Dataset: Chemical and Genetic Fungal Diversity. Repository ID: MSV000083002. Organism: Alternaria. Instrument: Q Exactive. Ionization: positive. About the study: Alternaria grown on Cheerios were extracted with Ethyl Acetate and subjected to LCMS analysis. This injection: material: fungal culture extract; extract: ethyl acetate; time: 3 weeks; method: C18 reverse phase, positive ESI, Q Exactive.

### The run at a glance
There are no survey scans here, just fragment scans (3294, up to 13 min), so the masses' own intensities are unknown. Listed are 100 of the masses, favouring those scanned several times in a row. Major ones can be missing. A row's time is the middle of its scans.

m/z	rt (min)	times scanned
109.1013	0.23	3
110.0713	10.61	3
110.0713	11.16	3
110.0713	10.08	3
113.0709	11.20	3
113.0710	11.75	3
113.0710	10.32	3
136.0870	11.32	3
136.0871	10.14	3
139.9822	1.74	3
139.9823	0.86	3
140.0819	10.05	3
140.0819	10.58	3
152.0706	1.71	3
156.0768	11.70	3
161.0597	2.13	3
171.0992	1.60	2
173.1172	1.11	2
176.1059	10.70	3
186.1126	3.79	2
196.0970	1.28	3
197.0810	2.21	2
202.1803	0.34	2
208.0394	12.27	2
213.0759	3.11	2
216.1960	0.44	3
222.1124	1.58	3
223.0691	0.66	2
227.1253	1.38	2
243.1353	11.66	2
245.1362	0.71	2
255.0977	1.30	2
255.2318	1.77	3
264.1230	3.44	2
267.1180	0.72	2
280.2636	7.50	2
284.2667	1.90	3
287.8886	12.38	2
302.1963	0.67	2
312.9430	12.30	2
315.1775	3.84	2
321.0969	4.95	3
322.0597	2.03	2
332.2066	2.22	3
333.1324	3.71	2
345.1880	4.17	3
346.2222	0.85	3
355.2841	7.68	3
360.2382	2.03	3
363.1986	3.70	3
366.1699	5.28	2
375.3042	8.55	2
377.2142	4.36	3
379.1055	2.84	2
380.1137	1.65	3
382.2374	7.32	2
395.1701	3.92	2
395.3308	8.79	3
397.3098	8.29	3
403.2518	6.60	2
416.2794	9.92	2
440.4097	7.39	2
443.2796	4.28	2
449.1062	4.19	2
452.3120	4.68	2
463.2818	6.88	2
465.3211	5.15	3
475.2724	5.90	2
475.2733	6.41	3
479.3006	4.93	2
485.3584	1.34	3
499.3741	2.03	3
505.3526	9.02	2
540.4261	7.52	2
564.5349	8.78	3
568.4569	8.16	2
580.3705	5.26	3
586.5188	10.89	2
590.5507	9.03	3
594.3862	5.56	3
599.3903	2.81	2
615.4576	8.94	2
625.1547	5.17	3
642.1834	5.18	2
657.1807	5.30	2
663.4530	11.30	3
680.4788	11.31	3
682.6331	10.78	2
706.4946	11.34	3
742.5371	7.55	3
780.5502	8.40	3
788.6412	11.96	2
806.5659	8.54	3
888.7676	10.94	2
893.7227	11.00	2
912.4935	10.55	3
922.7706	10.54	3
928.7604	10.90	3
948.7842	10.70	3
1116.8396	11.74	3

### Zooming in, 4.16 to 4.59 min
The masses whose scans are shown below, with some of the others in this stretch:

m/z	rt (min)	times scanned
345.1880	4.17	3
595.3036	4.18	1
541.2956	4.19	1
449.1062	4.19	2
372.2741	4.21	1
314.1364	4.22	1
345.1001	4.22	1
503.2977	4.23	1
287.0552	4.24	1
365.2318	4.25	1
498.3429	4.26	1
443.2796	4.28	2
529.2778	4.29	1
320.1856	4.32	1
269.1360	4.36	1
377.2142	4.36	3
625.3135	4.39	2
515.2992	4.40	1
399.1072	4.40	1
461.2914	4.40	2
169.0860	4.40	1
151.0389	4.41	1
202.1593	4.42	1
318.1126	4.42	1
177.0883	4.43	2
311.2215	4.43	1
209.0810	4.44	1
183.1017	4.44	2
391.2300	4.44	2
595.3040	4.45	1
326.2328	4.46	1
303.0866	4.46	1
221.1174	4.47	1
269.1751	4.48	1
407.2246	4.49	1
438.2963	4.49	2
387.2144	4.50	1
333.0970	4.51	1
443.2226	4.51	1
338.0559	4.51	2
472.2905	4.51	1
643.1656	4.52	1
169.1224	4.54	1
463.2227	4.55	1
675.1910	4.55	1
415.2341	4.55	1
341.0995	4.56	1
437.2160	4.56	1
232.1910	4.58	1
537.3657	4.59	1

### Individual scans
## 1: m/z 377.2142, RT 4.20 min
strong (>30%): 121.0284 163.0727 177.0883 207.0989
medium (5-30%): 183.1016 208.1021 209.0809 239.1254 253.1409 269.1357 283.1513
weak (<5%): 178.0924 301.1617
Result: C14H28N6O6, [M+H]+: COCN(CO)c1nc(N(COC)COC)nc(N(COC)COC)n1 or an isomer (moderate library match).
Fragment ions: 301.1617 = C11H21N6O4+; 283.1513 = C11H19N6O3+; 207.0989 = C8H11N6O+; 177.0883 = C7H9N6+; 163.0727 = C6H7N6+

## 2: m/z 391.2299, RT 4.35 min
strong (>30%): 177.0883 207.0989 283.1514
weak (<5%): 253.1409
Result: [M+H]+ of Hexa(methoxymethyl)melamine (C15H30N6O6); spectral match. COCN(COC)c1nc(N(COC)COC)nc(N(COC)COC)n1. Class: Organonitrogen compounds.
Fragment ions: 207.0989 = C8H11N6O+; 177.0883 = C7H9N6+

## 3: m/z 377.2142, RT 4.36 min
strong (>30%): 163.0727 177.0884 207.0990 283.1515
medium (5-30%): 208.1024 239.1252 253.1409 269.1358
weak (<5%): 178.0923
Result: C14H28N6O6, [M+H]+, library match (level 2). SMILES COCN(CO)c1nc(N(COC)COC)nc(N(COC)COC)n1.
Fragment ions: 283.1515 = C11H19N6O3+; 207.0990 = C8H11N6O+; 177.0884 = C7H9N6+; 163.0727 = C6H7N6+

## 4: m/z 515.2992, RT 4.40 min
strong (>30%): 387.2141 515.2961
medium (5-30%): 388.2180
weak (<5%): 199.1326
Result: C28H44NaO7+; most likely C28H44O7 as [M+Na]+. No structure assigned. Estimated probability 0.91.
Fragment ions: 515.2961 = C28H44NaO7+ precursor; 387.2141 = C21H32NaO5+; 199.1326 = C11H19O3+

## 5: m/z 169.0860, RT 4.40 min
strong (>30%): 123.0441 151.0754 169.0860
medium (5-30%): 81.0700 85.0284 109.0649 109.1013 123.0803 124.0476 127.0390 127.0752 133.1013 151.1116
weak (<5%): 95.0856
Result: C9H13O3+; most likely C9H12O3 as [M+H]+. No structure assigned. Estimated probability 0.95.
Fragment ions: 169.0860 = C9H13O3+ precursor; 151.0754 = C9H11O2+; 127.0752 = C7H11O2+; 127.0390 = C6H7O3+; 123.0803 = C8H11O+; 123.0441 = C7H7O2+; 109.0649 = C7H9O+; 95.0856 = C7H11+; 85.0284 = C4H5O2+; 81.0700 = C6H9+
Possible structures for C9H12O3 [M+H]+ (probability): 0.21 5-acetyl-2,6-dimethyl-2,3-dihydropyran-4-one, CC(=O)C1=C(C)OC(C)CC1=O; 0.12 2-acetyl-3-hydroxy-5-methylcyclohex-2-en-1-one, CC(=O)C1=C(O)CC(C)CC1=O; 0.67 not listed

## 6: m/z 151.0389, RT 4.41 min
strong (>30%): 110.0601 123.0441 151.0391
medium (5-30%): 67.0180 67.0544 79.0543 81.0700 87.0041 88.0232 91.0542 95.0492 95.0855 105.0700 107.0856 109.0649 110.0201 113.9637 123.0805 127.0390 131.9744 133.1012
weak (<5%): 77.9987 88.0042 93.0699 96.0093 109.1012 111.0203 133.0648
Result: Composition C8H7O3+; not identified further. This scan alone may not settle the call.

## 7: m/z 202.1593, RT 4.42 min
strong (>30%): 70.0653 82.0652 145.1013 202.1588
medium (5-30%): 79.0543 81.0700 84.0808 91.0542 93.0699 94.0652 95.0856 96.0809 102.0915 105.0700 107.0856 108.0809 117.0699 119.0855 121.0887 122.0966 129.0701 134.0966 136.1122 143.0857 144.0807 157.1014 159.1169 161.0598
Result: Composition C14H20N+; not identified further. Estimated probability 0.99.
Fragment ions: 202.1588 = C14H20N+ precursor; 159.1169 = C12H15+; 157.1014 = C12H13+; 145.1013 = C11H13+; 144.0807 = C10H10N+; 143.0857 = C11H11+; 136.1122 = C9H14N+; 134.0966 = C9H12N+; 129.0701 = C10H9+; 122.0966 = C8H12N+; 121.0887 = C8H11N+•; 119.0855 = C9H11+; 117.0699 = C9H9+; 108.0809 = C7H10N+; 107.0856 = C8H11+; 105.0700 = C8H9+; 96.0809 = C6H10N+; 95.0856 = C7H11+; 94.0652 = C6H8N+; 93.0699 = C7H9+; 91.0542 = C7H7+; 84.0808 = C5H10N+; 82.0652 = C5H8N+; 81.0700 = C6H9+; 79.0543 = C6H7+; 70.0653 = C4H8N+

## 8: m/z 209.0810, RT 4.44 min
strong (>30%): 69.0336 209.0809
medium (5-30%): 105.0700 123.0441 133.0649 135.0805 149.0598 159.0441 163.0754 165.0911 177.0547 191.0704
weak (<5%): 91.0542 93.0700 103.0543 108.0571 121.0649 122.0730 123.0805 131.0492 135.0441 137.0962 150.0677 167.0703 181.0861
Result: Composition C11H13O4+; not identified further. Estimated probability 1.00.
Fragment ions: 209.0809 = C11H13O4+ precursor; 191.0704 = C11H11O3+; 181.0861 = C10H13O3+; 177.0547 = C10H9O3+; 167.0703 = C9H11O3+; 165.0911 = C10H13O2+; 163.0754 = C10H11O2+; 159.0441 = C10H7O2+; 149.0598 = C9H9O2+; 137.0962 = C9H13O+; 135.0805 = C9H11O+; 135.0441 = C8H7O2+; 133.0649 = C9H9O+; 131.0492 = C9H7O+; 123.0805 = C8H11O+; 123.0441 = C7H7O2+; 121.0649 = C8H9O+; 105.0700 = C8H9+; 103.0543 = C8H7+; 93.0700 = C7H9+; 91.0542 = C7H7+; 69.0336 = C4H5O+

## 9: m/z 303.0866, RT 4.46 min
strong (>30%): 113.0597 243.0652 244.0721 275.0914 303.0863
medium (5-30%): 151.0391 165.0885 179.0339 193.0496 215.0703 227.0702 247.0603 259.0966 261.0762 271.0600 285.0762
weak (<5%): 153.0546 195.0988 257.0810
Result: C16H15O6+; most likely C16H14O6 as [M+H]+. No structure assigned. Estimated probability 0.87.
Fragment ions: 303.0863 = C16H15O6+ precursor; 285.0762 = C16H13O5+; 275.0914 = C15H15O5+; 271.0600 = C15H11O5+; 261.0762 = C14H13O5+; 259.0966 = C15H15O4+; 257.0810 = C15H13O4+; 247.0603 = C13H11O5+; 243.0652 = C14H11O4+; 227.0702 = C14H11O3+; 215.0703 = C13H11O3+; 193.0496 = C10H9O4+; 179.0339 = C9H7O4+; 153.0546 = C8H9O3+; 151.0391 = C8H7O3+; 113.0597 = C6H9O2+

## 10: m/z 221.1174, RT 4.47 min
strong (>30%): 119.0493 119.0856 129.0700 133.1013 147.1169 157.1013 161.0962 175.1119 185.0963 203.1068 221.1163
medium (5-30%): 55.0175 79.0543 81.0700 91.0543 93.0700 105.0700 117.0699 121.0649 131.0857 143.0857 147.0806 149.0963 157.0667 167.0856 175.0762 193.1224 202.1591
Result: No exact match. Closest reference: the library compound, C=C1C(=O)OC2C1CCC(C)C(CCC(=O)O)C2(C)O ([M+H-2H2O]+ 247.1329), shifted by -26.0157 (-C2H2). Ion formula C13H17O3+. The formula is firmer than the structure.
Fragment ions: 221.1163 = C13H17O3+ precursor; 203.1068 = C13H15O2+; 193.1224 = C12H17O2+; 185.0963 = C13H13O+; 175.1119 = C12H15O+; 167.0856 = C13H11+; 161.0962 = C11H13O+; 157.1013 = C12H13+; 149.0963 = C10H13O+; 147.1169 = C11H15+; 147.0806 = C10H11O+; 143.0857 = C11H11+; 133.1013 = C10H13+; 131.0857 = C10H11+; 129.0700 = C10H9+; 121.0649 = C8H9O+; 119.0856 = C9H11+; 119.0493 = C8H7O+; 117.0699 = C9H9+; 105.0700 = C8H9+; 93.0700 = C7H9+; 91.0543 = C7H7+; 81.0700 = C6H9+; 79.0543 = C6H7+; 55.0175 = C3H3O+

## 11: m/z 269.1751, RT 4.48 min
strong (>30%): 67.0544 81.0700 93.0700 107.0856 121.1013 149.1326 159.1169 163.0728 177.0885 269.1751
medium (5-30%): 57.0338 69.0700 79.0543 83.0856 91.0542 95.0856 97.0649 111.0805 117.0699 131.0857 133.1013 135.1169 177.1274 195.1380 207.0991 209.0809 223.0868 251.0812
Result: Composition C15H25O4+; not identified further. Estimated probability 1.00.
Fragment ions: 269.1751 = C15H25O4+ precursor; 195.1380 = C12H19O2+; 177.1274 = C12H17O+; 159.1169 = C12H15+; 149.1326 = C11H17+; 135.1169 = C10H15+; 133.1013 = C10H13+; 131.0857 = C10H11+; 121.1013 = C9H13+; 117.0699 = C9H9+; 111.0805 = C7H11O+; 107.0856 = C8H11+; 97.0649 = C6H9O+; 95.0856 = C7H11+; 93.0700 = C7H9+; 91.0542 = C7H7+; 83.0856 = C6H11+; 81.0700 = C6H9+; 79.0543 = C6H7+; 69.0700 = C5H9+; 67.0544 = C5H7+; 57.0338 = C3H5O+

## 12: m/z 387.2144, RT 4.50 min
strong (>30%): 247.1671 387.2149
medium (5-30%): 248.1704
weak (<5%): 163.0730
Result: C21H32NaO5+; most likely C21H32O5 as [M+Na]+. No structure assigned. Estimated probability 0.95.
Fragment ions: 387.2149 = C21H32NaO5+ precursor; 247.1671 = C14H24NaO2+; 163.0730 = C8H12NaO2+
Possible structures for C21H32O5 [M+Na]+ (probability): 0.21 Talarolutin B, CC1CC(=O)C2=C(O1)OC1(C)CCC3C(C)(C)C(O)CC(O)C3(C)C1C2; 0.11 Tricycloalternarene 6a, CC(CCC(O)C(C)(C)O)C1=CCC2(C)OC3=C(CC12)C(=O)CCC3O; 0.11 Tricycloalternarene E, CC(CO)CCCC(C)C1=CCC2(C)OC3=C(CC12O)C(=O)C(O)CC3; 0.08 Tricycloalternarene 6b, CC(CCC(O)C(C)(C)O)C1=CCC2(C)OC3=C(CC12)C(=O)C(O)CC3; 0.49 not listed

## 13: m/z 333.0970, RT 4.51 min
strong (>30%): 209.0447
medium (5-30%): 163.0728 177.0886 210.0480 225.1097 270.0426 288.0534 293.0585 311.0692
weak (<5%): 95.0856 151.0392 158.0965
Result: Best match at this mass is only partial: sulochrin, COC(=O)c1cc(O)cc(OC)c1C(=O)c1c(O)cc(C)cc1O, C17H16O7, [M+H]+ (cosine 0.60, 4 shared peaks). Formula: undetermined.

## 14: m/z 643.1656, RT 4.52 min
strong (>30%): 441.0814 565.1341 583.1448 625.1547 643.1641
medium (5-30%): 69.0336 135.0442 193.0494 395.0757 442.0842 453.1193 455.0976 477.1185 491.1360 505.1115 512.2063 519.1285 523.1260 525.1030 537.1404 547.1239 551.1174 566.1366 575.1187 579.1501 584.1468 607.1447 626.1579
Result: C31H31O15+; most likely C31H30O15 as [M+H]+. No structure assigned. Estimated probability 0.99.
Fragment ions: 643.1641 = C31H31O15+ precursor; 625.1547 = C31H29O14+; 607.1447 = C31H27O13+; 583.1448 = C29H27O13+; 579.1501 = C30H27O12+; 575.1187 = C30H23O12+; 565.1341 = C29H25O12+; 551.1174 = C28H23O12+; 547.1239 = C29H23O11+; 537.1404 = C28H25O11+; 525.1030 = C26H21O12+; 519.1285 = C28H23O10+; 505.1115 = C27H21O10+; 477.1185 = C26H21O9+; 455.0976 = C23H19O10+; 453.1193 = C24H21O9+; 441.0814 = C22H17O10+; 395.0757 = C21H15O8+; 193.0494 = C10H9O4+; 135.0442 = C8H7O2+; 69.0336 = C4H5O+

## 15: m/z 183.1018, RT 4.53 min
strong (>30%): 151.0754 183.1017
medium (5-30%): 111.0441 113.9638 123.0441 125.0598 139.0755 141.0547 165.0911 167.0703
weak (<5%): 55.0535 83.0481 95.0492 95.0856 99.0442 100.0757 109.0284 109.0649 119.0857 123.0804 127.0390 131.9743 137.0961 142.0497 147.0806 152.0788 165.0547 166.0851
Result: Composition C10H15O3+; not identified further. Estimated probability 1.00.
Fragment ions: 183.1017 = C10H15O3+ precursor; 167.0703 = C9H11O3+; 165.0911 = C10H13O2+; 151.0754 = C9H11O2+; 147.0806 = C10H11O+; 141.0547 = C7H9O3+; 139.0755 = C8H11O2+; 137.0961 = C9H13O+; 127.0390 = C6H7O3+; 125.0598 = C7H9O2+; 123.0804 = C8H11O+; 123.0441 = C7H7O2+; 119.0857 = C9H11+; 111.0441 = C6H7O2+; 109.0649 = C7H9O+; 109.0284 = C6H5O2+; 99.0442 = C5H7O2+; 95.0856 = C7H11+; 95.0492 = C6H7O+; 55.0535 = C4H7+

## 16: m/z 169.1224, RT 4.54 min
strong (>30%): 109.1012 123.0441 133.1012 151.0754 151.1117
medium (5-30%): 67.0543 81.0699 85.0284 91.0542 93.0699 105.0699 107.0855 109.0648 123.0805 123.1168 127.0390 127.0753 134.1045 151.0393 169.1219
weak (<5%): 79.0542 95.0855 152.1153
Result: Composition C10H17O2+; not identified further. Estimated probability 1.00. Class: Lactones.
Fragment ions: 169.1219 = C10H17O2+ precursor; 151.1117 = C10H15O+; 133.1012 = C10H13+; 127.0753 = C7H11O2+; 123.1168 = C9H15+; 123.0805 = C8H11O+; 109.1012 = C8H13+; 109.0648 = C7H9O+; 107.0855 = C8H11+; 105.0699 = C8H9+; 95.0855 = C7H11+; 93.0699 = C7H9+; 91.0542 = C7H7+; 85.0284 = C4H5O2+; 81.0699 = C6H9+; 79.0542 = C6H7+; 67.0543 = C5H7+

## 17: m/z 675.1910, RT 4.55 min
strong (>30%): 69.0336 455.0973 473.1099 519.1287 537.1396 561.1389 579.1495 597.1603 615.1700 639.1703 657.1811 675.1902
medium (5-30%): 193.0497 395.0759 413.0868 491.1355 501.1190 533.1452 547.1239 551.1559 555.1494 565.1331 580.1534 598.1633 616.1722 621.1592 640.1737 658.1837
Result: C32H35O16+; most likely C32H34O16 as [M+H]+. No structure assigned. Estimated probability 0.95.
Fragment ions: 675.1902 = C32H35O16+ precursor; 657.1811 = C32H33O15+; 639.1703 = C32H31O14+; 621.1592 = C32H29O13+; 615.1700 = C30H31O14+; 597.1603 = C30H29O13+; 579.1495 = C30H27O12+; 565.1331 = C29H25O12+; 561.1389 = C30H25O11+; 555.1494 = C28H27O12+; 551.1559 = C29H27O11+; 547.1239 = C29H23O11+; 537.1396 = C28H25O11+; 533.1452 = C29H25O10+; 491.1355 = C27H23O9+; 455.0973 = C23H19O10+; 413.0868 = C21H17O9+; 395.0759 = C21H15O8+; 193.0497 = C10H9O4+; 69.0336 = C4H5O+
Possible structures for C32H34O16 [M+H]+ (probability): 0.22 COC(=O)C1(C(O)C(C)CC(=O)O)CC(=O)c2c(ccc(-c3ccc(O)c4c3OC(C(=O)OC)(C(O)C(C)CC(=O)O)CC4=O)c2O)O1; 0.10 COC(=O)C1(C(O)C(C)CC(=O)O)CC(=O)c2c(ccc(-c3ccc4c(c3O)C(=O)CC(C(=O)OC)(C(O)C(C)CC(=O)O)O4)c2O)O1; 0.68 not listed

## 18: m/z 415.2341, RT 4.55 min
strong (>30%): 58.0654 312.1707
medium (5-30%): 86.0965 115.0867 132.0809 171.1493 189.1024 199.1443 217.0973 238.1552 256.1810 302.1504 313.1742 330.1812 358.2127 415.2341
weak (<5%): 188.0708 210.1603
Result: [M+H]+, C22H30N4O4, CC(C)CC1NC(=O)C(C)N(C)C(=O)CNC(=O)C(=Cc2ccccc2)N(C)C1=O, Tentoxin [level 2] A positional isomer or stereoisomer could give the same spectrum. Class: Organic acids and derivatives > Carboxylic acids and derivatives.
Fragment ions: 415.2341 = C22H31N4O4+ precursor; 358.2127 = C20H28N3O3+; 330.1812 = C18H24N3O3+; 312.1707 = C18H22N3O2+; 302.1504 = C16H20N3O3+; 256.1810 = C16H22N3+; 238.1552 = C12H20N3O2+; 217.0973 = C12H13N2O2+; 210.1603 = C11H20N3O+; 199.1443 = C10H19N2O2+; 189.1024 = C11H13N2O+; 188.0708 = C11H10NO2+; 171.1493 = C9H19N2O+; 132.0809 = C9H10N+; 115.0867 = C5H11N2O+; 86.0965 = C5H12N+; 58.0654 = C3H8N+

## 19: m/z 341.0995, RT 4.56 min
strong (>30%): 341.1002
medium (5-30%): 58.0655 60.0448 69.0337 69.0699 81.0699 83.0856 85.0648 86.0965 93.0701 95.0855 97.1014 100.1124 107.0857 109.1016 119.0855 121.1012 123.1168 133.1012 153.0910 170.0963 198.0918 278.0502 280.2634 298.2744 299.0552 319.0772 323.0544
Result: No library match. Formula: undetermined. Small ions: 170.0963 C12H12N+, 133.1012 C10H13+, 123.1168 C9H15+, 121.1012 C9H13+, 119.0855 C9H11+, 109.1016 C8H13+, 107.0857 C8H11+, 100.1124 C6H14N+, 97.1014 C7H13+, 95.0855 C7H11+, 93.0701 C7H9+, 86.0965 C5H12N+, 85.0648 C5H9O+, 83.0856 C6H11+, 81.0699 C6H9+, 69.0699 C5H9+, 69.0337 C4H5O+, 60.0448 C2H6NO+, 58.0655 C3H8N+. Often a marker: 86.0965 (leucine or isoleucine immonium); isomers are possible.

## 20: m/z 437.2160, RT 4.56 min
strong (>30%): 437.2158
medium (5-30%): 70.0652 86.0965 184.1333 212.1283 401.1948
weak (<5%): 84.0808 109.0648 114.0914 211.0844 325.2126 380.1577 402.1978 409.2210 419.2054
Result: Likely Tentoxin, CC(C)CC1NC(=O)C(C)N(C)C(=O)CNC(=O)C(=Cc2ccccc2)N(C)C1=O or a close isomer (C22H30N4O4, [M+Na]+). Estimated probability 0.81. Class: Carboxylic acids and derivatives.
Fragment ions: 437.2158 = C22H30N4NaO4+ precursor; 419.2054 = C22H28N4NaO3+; 409.2210 = C21H30N4NaO3+; 380.1577 = C19H23N3NaO4+; 212.1283 = C11H18NO3+; 211.0844 = C11H12N2NaO+; 184.1333 = C10H18NO2+; 114.0914 = C6H12NO+; 109.0648 = C7H9O+; 86.0965 = C5H12N+; 84.0808 = C5H10N+; 70.0652 = C4H8N+

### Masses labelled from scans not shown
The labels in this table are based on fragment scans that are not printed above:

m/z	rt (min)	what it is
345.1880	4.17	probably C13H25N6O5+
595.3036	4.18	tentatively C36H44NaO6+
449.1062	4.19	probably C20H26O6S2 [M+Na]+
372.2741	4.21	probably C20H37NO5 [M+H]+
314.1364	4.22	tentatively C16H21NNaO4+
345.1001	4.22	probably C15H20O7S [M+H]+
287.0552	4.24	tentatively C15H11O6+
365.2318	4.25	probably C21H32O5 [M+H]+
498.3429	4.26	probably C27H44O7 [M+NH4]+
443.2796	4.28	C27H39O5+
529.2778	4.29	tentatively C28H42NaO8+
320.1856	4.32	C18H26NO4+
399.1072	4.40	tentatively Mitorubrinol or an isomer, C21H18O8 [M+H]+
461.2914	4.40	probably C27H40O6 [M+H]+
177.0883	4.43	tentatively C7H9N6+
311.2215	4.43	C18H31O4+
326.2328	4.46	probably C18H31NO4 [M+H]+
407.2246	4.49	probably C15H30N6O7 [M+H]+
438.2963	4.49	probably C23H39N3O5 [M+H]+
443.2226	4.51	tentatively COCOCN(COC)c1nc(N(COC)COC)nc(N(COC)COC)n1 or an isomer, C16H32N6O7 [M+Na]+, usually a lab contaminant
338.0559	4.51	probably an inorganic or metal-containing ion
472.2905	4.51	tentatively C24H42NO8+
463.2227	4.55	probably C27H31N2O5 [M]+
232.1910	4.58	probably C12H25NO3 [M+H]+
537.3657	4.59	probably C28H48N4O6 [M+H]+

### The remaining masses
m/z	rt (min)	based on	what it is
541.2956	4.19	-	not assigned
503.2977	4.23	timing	probably [M+Na]+ of the molecule that gives 498.3429 (C27H44O7)
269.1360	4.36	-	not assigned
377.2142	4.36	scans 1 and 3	putatively COCN(CO)c1nc(N(COC)COC)nc(N(COC)COC)n1, C14H28N6O6 [M+H]+, usually a lab contaminant
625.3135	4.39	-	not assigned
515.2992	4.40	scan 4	probably C28H44O7 [M+Na]+
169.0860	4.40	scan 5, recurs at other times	probably C9H12O3 [M+H]+ (perhaps background, or a peak's tail)
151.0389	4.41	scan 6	probably C8H7O3+
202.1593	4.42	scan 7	C14H20N+
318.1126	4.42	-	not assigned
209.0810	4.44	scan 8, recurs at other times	C11H13O4+ (perhaps background, or a peak's tail)
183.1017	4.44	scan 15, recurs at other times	C10H15O3+ (perhaps background, or a peak's tail)
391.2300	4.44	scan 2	putatively Hexa(methoxymethyl)melamine, C15H30N6O6 [M+H]+, usually a lab contaminant
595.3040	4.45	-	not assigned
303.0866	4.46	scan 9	probably C16H14O6 [M+H]+
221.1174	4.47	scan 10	C13H17O3+
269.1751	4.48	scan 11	C15H25O4+
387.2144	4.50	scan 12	probably C21H32O5 [M+Na]+
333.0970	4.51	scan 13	not assigned
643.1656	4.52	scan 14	probably C31H30O15 [M+H]+
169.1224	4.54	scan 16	C10H17O2+
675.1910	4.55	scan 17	probably C32H34O16 [M+H]+
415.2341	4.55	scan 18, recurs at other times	putatively Tentoxin or an isomer, C22H30N4O4 [M+H]+ (perhaps background, or a peak's tail)
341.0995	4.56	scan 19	not assigned
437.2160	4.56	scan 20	likely Tentoxin or an isomer, C22H30N4O4 [M+Na]+

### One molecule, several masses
- At 4.26 min, 2 masses probably come from one molecule, C27H44O7: 498.3429 [M+NH4]+ and 503.2977 [M+Na]+.